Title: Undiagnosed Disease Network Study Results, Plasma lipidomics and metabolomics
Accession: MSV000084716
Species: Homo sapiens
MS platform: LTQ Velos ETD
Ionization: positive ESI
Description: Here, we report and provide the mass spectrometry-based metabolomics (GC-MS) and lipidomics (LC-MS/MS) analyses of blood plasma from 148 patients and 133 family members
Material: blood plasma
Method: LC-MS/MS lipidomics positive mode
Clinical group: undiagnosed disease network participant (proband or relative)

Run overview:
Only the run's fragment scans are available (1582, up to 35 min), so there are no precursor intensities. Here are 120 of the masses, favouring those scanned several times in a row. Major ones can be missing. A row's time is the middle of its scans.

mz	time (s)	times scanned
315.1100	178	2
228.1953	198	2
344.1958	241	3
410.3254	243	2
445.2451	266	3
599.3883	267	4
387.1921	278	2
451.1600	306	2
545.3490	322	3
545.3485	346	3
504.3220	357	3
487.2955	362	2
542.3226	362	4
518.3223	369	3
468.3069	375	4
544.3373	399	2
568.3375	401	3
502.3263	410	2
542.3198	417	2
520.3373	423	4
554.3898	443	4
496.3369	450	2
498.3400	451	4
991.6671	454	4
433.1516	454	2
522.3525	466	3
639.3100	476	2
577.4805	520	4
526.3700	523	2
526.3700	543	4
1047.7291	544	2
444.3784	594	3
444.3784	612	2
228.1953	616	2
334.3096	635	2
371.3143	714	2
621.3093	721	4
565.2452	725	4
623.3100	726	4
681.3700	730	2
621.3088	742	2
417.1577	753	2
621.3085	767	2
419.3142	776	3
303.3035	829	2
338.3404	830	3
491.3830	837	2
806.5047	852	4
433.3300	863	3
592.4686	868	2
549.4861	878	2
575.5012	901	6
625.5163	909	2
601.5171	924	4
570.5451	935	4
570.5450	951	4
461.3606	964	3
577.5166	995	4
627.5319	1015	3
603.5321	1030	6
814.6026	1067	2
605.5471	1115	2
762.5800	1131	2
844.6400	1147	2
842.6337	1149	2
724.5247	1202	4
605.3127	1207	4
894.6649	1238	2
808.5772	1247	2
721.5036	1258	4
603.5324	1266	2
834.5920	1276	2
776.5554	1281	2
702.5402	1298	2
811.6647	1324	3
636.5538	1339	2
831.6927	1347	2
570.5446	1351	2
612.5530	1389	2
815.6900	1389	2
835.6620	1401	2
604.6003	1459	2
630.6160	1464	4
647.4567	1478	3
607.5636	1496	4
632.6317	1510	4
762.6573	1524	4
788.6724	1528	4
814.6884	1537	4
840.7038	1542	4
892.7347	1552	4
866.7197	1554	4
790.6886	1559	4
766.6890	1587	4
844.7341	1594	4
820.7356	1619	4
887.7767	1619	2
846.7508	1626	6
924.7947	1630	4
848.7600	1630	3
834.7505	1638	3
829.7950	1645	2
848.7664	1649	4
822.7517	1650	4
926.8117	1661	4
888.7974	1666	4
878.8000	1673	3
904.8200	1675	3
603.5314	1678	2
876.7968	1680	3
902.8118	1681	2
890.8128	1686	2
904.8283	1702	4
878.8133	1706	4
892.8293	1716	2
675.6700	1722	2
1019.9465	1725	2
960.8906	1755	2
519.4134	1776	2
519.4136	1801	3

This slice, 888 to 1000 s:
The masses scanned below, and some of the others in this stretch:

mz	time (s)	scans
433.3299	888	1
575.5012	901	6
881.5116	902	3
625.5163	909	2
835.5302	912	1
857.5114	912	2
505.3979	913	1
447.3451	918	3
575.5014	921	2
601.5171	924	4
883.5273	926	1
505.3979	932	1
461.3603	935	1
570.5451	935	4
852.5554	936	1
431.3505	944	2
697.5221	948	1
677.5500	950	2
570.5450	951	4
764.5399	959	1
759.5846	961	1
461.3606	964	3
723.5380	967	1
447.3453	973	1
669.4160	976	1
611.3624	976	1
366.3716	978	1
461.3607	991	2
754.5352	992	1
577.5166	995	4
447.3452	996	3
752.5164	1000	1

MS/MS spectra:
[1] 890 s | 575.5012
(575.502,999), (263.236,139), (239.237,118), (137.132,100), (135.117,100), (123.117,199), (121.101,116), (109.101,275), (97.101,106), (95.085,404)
Composition C37H67O4+; not identified further. (p = 0.99).
Peak assignments:
m/z 575.502 C37H67O4+ precursor
m/z 263.236 C18H31O+
m/z 239.237 C16H31O+
m/z 137.132 C10H17+
m/z 135.117 C10H15+
m/z 123.117 C9H15+
m/z 121.101 C9H13+
m/z 109.101 C8H13+
m/z 97.101 C7H13+
m/z 95.085 C7H11+

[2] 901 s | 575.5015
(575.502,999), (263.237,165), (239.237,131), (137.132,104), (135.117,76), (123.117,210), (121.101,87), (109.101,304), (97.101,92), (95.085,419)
Composition C37H67O4+; not identified further. (p = 0.99).
Peak assignments:
m/z 575.502 C37H67O4+ precursor
m/z 263.237 C18H31O+
m/z 239.237 C16H31O+
m/z 137.132 C10H17+
m/z 135.117 C10H15+
m/z 123.117 C9H15+
m/z 121.101 C9H13+
m/z 109.101 C8H13+
m/z 97.101 C7H13+
m/z 95.085 C7H11+

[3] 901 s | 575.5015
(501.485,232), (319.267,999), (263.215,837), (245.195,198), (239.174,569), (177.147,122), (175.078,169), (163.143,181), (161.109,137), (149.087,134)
Tentative composition C37H67O4+. This scan alone may not settle the call. Some main peaks are unassigned, so the spectrum may be mixed.

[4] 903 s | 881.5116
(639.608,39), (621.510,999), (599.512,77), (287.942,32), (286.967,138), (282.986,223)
Tentative composition C45H79NaO13P+. (p = 0.56).
Peak assignments:
m/z 599.512 C34H73NaO4P+

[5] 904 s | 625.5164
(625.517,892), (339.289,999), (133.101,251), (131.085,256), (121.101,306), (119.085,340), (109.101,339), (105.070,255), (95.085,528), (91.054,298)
Likely formula C41H70O5 ([M+H-H2O]+, ion C41H69O4+). (p = 0.98).
Peak assignments:
m/z 625.517 C41H69O4+ precursor
m/z 339.289 C21H39O3+
m/z 133.101 C10H13+
m/z 131.085 C10H11+
m/z 121.101 C9H13+
m/z 119.085 C9H11+
m/z 109.101 C8H13+
m/z 105.070 C8H9+
m/z 95.085 C7H11+
m/z 91.054 C7H7+

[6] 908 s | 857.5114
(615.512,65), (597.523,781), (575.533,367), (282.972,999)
A weak lead: PI 34:2, C43H79O13P, [M+Na]+. This scan alone may not settle the call. (p = 0.67)

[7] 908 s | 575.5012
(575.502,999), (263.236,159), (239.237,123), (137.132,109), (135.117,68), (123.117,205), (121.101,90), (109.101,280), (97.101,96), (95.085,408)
Composition C37H67O4+; not identified further. (p = 0.99).
Peak assignments:
m/z 575.502 C37H67O4+ precursor
m/z 263.236 C18H31O+
m/z 239.237 C16H31O+
m/z 137.132 C10H17+
m/z 135.117 C10H15+
m/z 123.117 C9H15+
m/z 121.101 C9H13+
m/z 109.101 C8H13+
m/z 97.101 C7H13+
m/z 95.085 C7H11+

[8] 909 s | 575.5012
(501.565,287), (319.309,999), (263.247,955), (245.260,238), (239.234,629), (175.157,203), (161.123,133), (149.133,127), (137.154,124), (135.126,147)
Composition C37H67O4+; not identified further. This scan alone may not settle the call. Some main peaks are unassigned, so the spectrum may be mixed.

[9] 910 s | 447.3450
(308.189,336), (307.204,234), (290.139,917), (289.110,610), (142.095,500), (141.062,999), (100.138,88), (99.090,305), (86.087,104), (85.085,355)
Tentative composition C28H47O4+. This scan alone may not settle the call. Some main peaks are unassigned, so the spectrum may be mixed.

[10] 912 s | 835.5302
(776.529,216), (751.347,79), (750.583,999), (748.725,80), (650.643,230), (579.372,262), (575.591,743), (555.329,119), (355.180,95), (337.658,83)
Elutes with scan 6, and the two masses fit one molecule, C43H79O13P, as [M+Na]+ there and [M+H]+ here. So this ion is probably C43H80O13P+.

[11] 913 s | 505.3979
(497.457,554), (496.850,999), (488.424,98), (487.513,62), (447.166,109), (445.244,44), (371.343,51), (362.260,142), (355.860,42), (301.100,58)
Tentative composition C30H53N2O4+. This scan alone may not settle the call. Some main peaks are unassigned, so the spectrum may be mixed.

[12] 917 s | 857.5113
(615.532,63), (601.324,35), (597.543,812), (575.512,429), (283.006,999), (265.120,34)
Likely formula C43H79O13P ([M+Na]+, ion C43H79NaO13P+). This scan alone may not settle the call. (p = 0.75).
Peak assignments:
m/z 597.543 C37H73O5+

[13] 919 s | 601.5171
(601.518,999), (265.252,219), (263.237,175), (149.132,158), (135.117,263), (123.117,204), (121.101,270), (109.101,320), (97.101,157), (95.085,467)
Likely formula C39H70O5 ([M+H-H2O]+, ion C39H69O4+). (p = 0.84).
Peak assignments:
m/z 601.518 C39H69O4+ precursor
m/z 265.252 C18H33O+
m/z 263.237 C18H31O+
m/z 149.132 C11H17+
m/z 135.117 C10H15+
m/z 123.117 C9H15+
m/z 121.101 C9H13+
m/z 109.101 C8H13+
m/z 97.101 C7H13+
m/z 95.085 C7H11+

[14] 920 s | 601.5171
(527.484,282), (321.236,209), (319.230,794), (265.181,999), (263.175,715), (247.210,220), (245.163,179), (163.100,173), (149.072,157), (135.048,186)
Composition C39H69O4+; not identified further. This scan alone may not settle the call. Some main peaks are unassigned, so the spectrum may be mixed.

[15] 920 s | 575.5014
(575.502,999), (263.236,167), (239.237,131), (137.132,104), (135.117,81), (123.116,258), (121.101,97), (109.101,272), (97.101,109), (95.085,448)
Composition C37H67O4+; not identified further. (p = 0.99). Likely class: Glycerolipids.
Peak assignments:
m/z 575.502 C37H67O4+ precursor
m/z 263.236 C18H31O+
m/z 239.237 C16H31O+
m/z 137.132 C10H17+
m/z 135.117 C10H15+
m/z 123.116 C9H15+
m/z 121.101 C9H13+
m/z 109.101 C8H13+
m/z 97.101 C7H13+
m/z 95.085 C7H11+

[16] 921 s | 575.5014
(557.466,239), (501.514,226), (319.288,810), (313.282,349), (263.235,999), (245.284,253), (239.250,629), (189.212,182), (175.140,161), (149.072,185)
Tentative composition C37H67O4+. Some main peaks are unassigned, so the spectrum may be mixed.

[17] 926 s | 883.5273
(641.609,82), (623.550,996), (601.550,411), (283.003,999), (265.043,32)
Likely the lipid PI 38:6 (C47H79O13P, [M+H]+). This scan alone may not settle the call. (p = 0.72).
Peak assignments:
m/z 623.550 C39H76O3P+

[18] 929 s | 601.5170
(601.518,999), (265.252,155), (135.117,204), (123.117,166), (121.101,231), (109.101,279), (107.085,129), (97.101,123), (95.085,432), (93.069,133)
Likely formula C39H70O5 ([M+H-H2O]+, ion C39H69O4+). (p = 0.83).
Peak assignments:
m/z 601.518 C39H69O4+ precursor
m/z 265.252 C18H33O+
m/z 135.117 C10H15+
m/z 123.117 C9H15+
m/z 121.101 C9H13+
m/z 109.101 C8H13+
m/z 107.085 C8H11+
m/z 97.101 C7H13+
m/z 95.085 C7H11+
m/z 93.069 C7H9+

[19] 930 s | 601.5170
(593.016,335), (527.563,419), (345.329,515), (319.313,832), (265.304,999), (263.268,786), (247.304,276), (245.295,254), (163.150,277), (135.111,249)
Tentative composition C39H69O4+. This scan alone may not settle the call. Some main peaks are unassigned, so the spectrum may be mixed.

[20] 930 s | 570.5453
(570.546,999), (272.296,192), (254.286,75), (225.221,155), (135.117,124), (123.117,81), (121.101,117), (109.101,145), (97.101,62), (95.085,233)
By mass alone: 135.117 C10H15+, 123.117 C9H15+, 121.101 C9H13+, 109.101 C8H13+, 97.101 C7H13+, 95.085 C7H11+. No confident formula. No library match.

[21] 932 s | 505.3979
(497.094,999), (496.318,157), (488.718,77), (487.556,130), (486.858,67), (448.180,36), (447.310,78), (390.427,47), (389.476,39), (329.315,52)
Tentative composition C30H53N2O4+. This scan alone may not settle the call. Some main peaks are unassigned, so the spectrum may be mixed.

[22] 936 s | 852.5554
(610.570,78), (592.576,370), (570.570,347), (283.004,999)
Tentative composition C43H83NO13P+. Another ion of the same compound would help confirm this.

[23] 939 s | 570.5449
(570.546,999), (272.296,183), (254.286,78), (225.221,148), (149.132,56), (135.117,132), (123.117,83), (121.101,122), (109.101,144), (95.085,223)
By mass alone: 149.132 C11H17+, 135.117 C10H15+, 123.117 C9H15+, 121.101 C9H13+, 109.101 C8H13+, 95.085 C7H11+. No confident formula. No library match.

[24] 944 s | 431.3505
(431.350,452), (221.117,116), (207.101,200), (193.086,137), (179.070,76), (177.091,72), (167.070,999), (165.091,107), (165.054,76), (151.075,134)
Composition C28H47O3+; not identified further. (p = 0.99).
Peak assignments:
m/z 431.350 C28H47O3+ precursor
m/z 221.117 C13H17O3+
m/z 207.101 C12H15O3+
m/z 193.086 C11H13O3+
m/z 179.070 C10H11O3+
m/z 177.091 C11H13O2+
m/z 167.070 C9H11O3+
m/z 165.091 C10H13O2+
m/z 165.054 C9H9O3+
m/z 151.075 C9H11O2+

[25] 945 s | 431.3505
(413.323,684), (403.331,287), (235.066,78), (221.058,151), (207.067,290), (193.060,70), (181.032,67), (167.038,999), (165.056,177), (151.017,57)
Composition C28H47O3+; not identified further. This scan alone may not settle the call. Some main peaks are unassigned, so the spectrum may be mixed.

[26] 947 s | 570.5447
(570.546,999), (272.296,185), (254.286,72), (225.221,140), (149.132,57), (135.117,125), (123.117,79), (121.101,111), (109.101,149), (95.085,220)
By mass alone: 149.132 C11H17+, 135.117 C10H15+, 123.117 C9H15+, 121.101 C9H13+, 109.101 C8H13+, 95.085 C7H11+. No confident formula. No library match.

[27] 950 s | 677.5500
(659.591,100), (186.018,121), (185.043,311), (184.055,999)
Likely inorganic or metal-containing ion. This scan alone may not settle the call. (p = 0.73)

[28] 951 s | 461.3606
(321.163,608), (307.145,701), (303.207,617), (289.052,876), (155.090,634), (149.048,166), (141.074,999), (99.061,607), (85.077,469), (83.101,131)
Tentative composition C29H49O4+. This scan alone may not settle the call. Some main peaks are unassigned, so the spectrum may be mixed.

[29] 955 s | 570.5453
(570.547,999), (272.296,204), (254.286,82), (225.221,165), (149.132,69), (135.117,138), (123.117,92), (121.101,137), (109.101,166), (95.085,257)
By mass alone: 149.132 C11H17+, 135.117 C10H15+, 123.117 C9H15+, 121.101 C9H13+, 109.101 C8H13+, 95.085 C7H11+. No confident formula. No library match.

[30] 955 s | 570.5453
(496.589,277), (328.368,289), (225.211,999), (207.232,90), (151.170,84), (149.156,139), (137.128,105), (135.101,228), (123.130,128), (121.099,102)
By mass alone: 135.101 C6H15O3+. No confident formula. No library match.

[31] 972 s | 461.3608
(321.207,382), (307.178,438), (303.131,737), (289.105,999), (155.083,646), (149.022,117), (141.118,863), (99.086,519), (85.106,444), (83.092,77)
Tentative composition C29H49O4+. This scan alone may not settle the call. Some main peaks are unassigned, so the spectrum may be mixed.

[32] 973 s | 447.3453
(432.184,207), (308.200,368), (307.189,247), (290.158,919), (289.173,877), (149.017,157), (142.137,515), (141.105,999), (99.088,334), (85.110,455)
Tentative composition C28H47O4+. This scan alone may not settle the call. Some main peaks are unassigned, so the spectrum may be mixed.

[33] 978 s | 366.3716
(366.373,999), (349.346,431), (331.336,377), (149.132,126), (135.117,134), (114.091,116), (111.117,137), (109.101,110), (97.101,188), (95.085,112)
Likely formula C24H47NO ([M+H]+, ion C24H48NO+). (p = 0.98).
Peak assignments:
m/z 366.373 C24H48NO+ precursor
m/z 349.346 C24H45O+ (NH3 lost)
m/z 331.336 C24H43+ (H2O + NH3 lost)
m/z 149.132 C11H17+
m/z 135.117 C10H15+
m/z 114.091 C6H12NO+
m/z 111.117 C8H15+
m/z 109.101 C8H13+
m/z 97.101 C7H13+
m/z 95.085 C7H11+

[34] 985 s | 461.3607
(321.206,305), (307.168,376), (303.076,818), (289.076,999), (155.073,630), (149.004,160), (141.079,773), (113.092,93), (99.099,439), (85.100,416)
Tentative composition C29H49O4+. This scan alone may not settle the call. Some main peaks are unassigned, so the spectrum may be mixed.

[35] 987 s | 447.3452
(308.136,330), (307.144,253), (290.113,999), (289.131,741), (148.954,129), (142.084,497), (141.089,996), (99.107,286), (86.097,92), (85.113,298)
Tentative composition C28H47O4+. This scan alone may not settle the call. Some main peaks are unassigned, so the spectrum may be mixed.

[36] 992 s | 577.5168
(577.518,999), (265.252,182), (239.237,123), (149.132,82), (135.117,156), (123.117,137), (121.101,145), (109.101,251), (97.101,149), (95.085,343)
Composition C37H69O4+; not identified further. (p = 1.00). Likely class: Glycerolipids.
Peak assignments:
m/z 577.518 C37H69O4+ precursor
m/z 265.252 C18H33O+
m/z 239.237 C16H31O+
m/z 149.132 C11H17+
m/z 135.117 C10H15+
m/z 123.117 C9H15+
m/z 121.101 C9H13+
m/z 109.101 C8H13+
m/z 97.101 C7H13+
m/z 95.085 C7H11+

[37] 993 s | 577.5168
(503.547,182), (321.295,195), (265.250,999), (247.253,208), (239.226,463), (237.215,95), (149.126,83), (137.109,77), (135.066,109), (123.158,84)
Tentative composition C37H69O4+. This scan alone may not settle the call.

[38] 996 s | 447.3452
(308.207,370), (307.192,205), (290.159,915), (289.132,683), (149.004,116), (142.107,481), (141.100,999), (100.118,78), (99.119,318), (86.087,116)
Tentative composition C28H47O4+. This scan alone may not settle the call. Some main peaks are unassigned, so the spectrum may be mixed.

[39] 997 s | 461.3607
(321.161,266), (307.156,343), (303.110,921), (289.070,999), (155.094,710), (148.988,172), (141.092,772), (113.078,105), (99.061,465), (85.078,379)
Tentative composition C29H49O4+. This scan alone may not settle the call. Some main peaks are unassigned, so the spectrum may be mixed.

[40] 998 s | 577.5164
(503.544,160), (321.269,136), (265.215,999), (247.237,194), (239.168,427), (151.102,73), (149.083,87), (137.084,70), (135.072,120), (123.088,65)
Tentative composition C37H69O4+. This scan alone may not settle the call.

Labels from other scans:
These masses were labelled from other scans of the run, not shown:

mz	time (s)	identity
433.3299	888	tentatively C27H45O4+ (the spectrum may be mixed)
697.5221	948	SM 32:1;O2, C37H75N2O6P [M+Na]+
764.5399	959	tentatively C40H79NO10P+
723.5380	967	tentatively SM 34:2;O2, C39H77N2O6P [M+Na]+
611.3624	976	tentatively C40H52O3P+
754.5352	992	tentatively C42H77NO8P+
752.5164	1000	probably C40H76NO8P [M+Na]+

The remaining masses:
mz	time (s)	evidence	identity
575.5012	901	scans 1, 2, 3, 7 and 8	C37H67O4+
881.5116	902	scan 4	tentatively C45H79NaO13P+
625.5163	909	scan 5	probably C41H70O5 [M+H-H2O]+
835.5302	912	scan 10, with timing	probably [M+H]+ of the molecule that gives 857.5114 (tentatively PI 34:2)
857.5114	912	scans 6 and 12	tentatively PI 34:2, C43H79O13P [M+Na]+
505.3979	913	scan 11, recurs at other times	tentatively C30H53N2O4+ (the spectrum may be mixed) (perhaps background, or a peak's tail)
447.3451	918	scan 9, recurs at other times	tentatively C28H47O4+ (the spectrum may be mixed) (perhaps background, or a peak's tail)
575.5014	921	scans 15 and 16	C37H67O4+
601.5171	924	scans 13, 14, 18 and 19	probably C39H70O5 [M+H-H2O]+
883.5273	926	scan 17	likely PI 38:6, C47H79O13P [M+H]+
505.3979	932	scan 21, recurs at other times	tentatively C30H53N2O4+ (the spectrum may be mixed) (perhaps background, or a peak's tail)
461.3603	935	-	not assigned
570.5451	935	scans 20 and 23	not assigned
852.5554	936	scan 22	tentatively C43H83NO13P+
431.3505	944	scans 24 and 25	C28H47O3+
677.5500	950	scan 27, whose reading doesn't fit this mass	not assigned
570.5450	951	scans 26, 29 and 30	not assigned
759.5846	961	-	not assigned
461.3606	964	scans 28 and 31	tentatively C29H49O4+ (the spectrum may be mixed)
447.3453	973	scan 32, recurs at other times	tentatively C28H47O4+ (the spectrum may be mixed) (perhaps background, or a peak's tail)
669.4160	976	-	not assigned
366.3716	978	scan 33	probably C24H47NO [M+H]+
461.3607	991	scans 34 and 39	tentatively C29H49O4+ (the spectrum may be mixed)
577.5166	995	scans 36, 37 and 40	C37H69O4+
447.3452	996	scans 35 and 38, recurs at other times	tentatively C28H47O4+ (the spectrum may be mixed) (perhaps background, or a peak's tail)

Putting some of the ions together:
- At 912 s, 2 masses probably come from one molecule, tentatively PI 34:2 (C43H79O13P): 857.5114 [M+Na]+ and 835.5302 [M+H]+.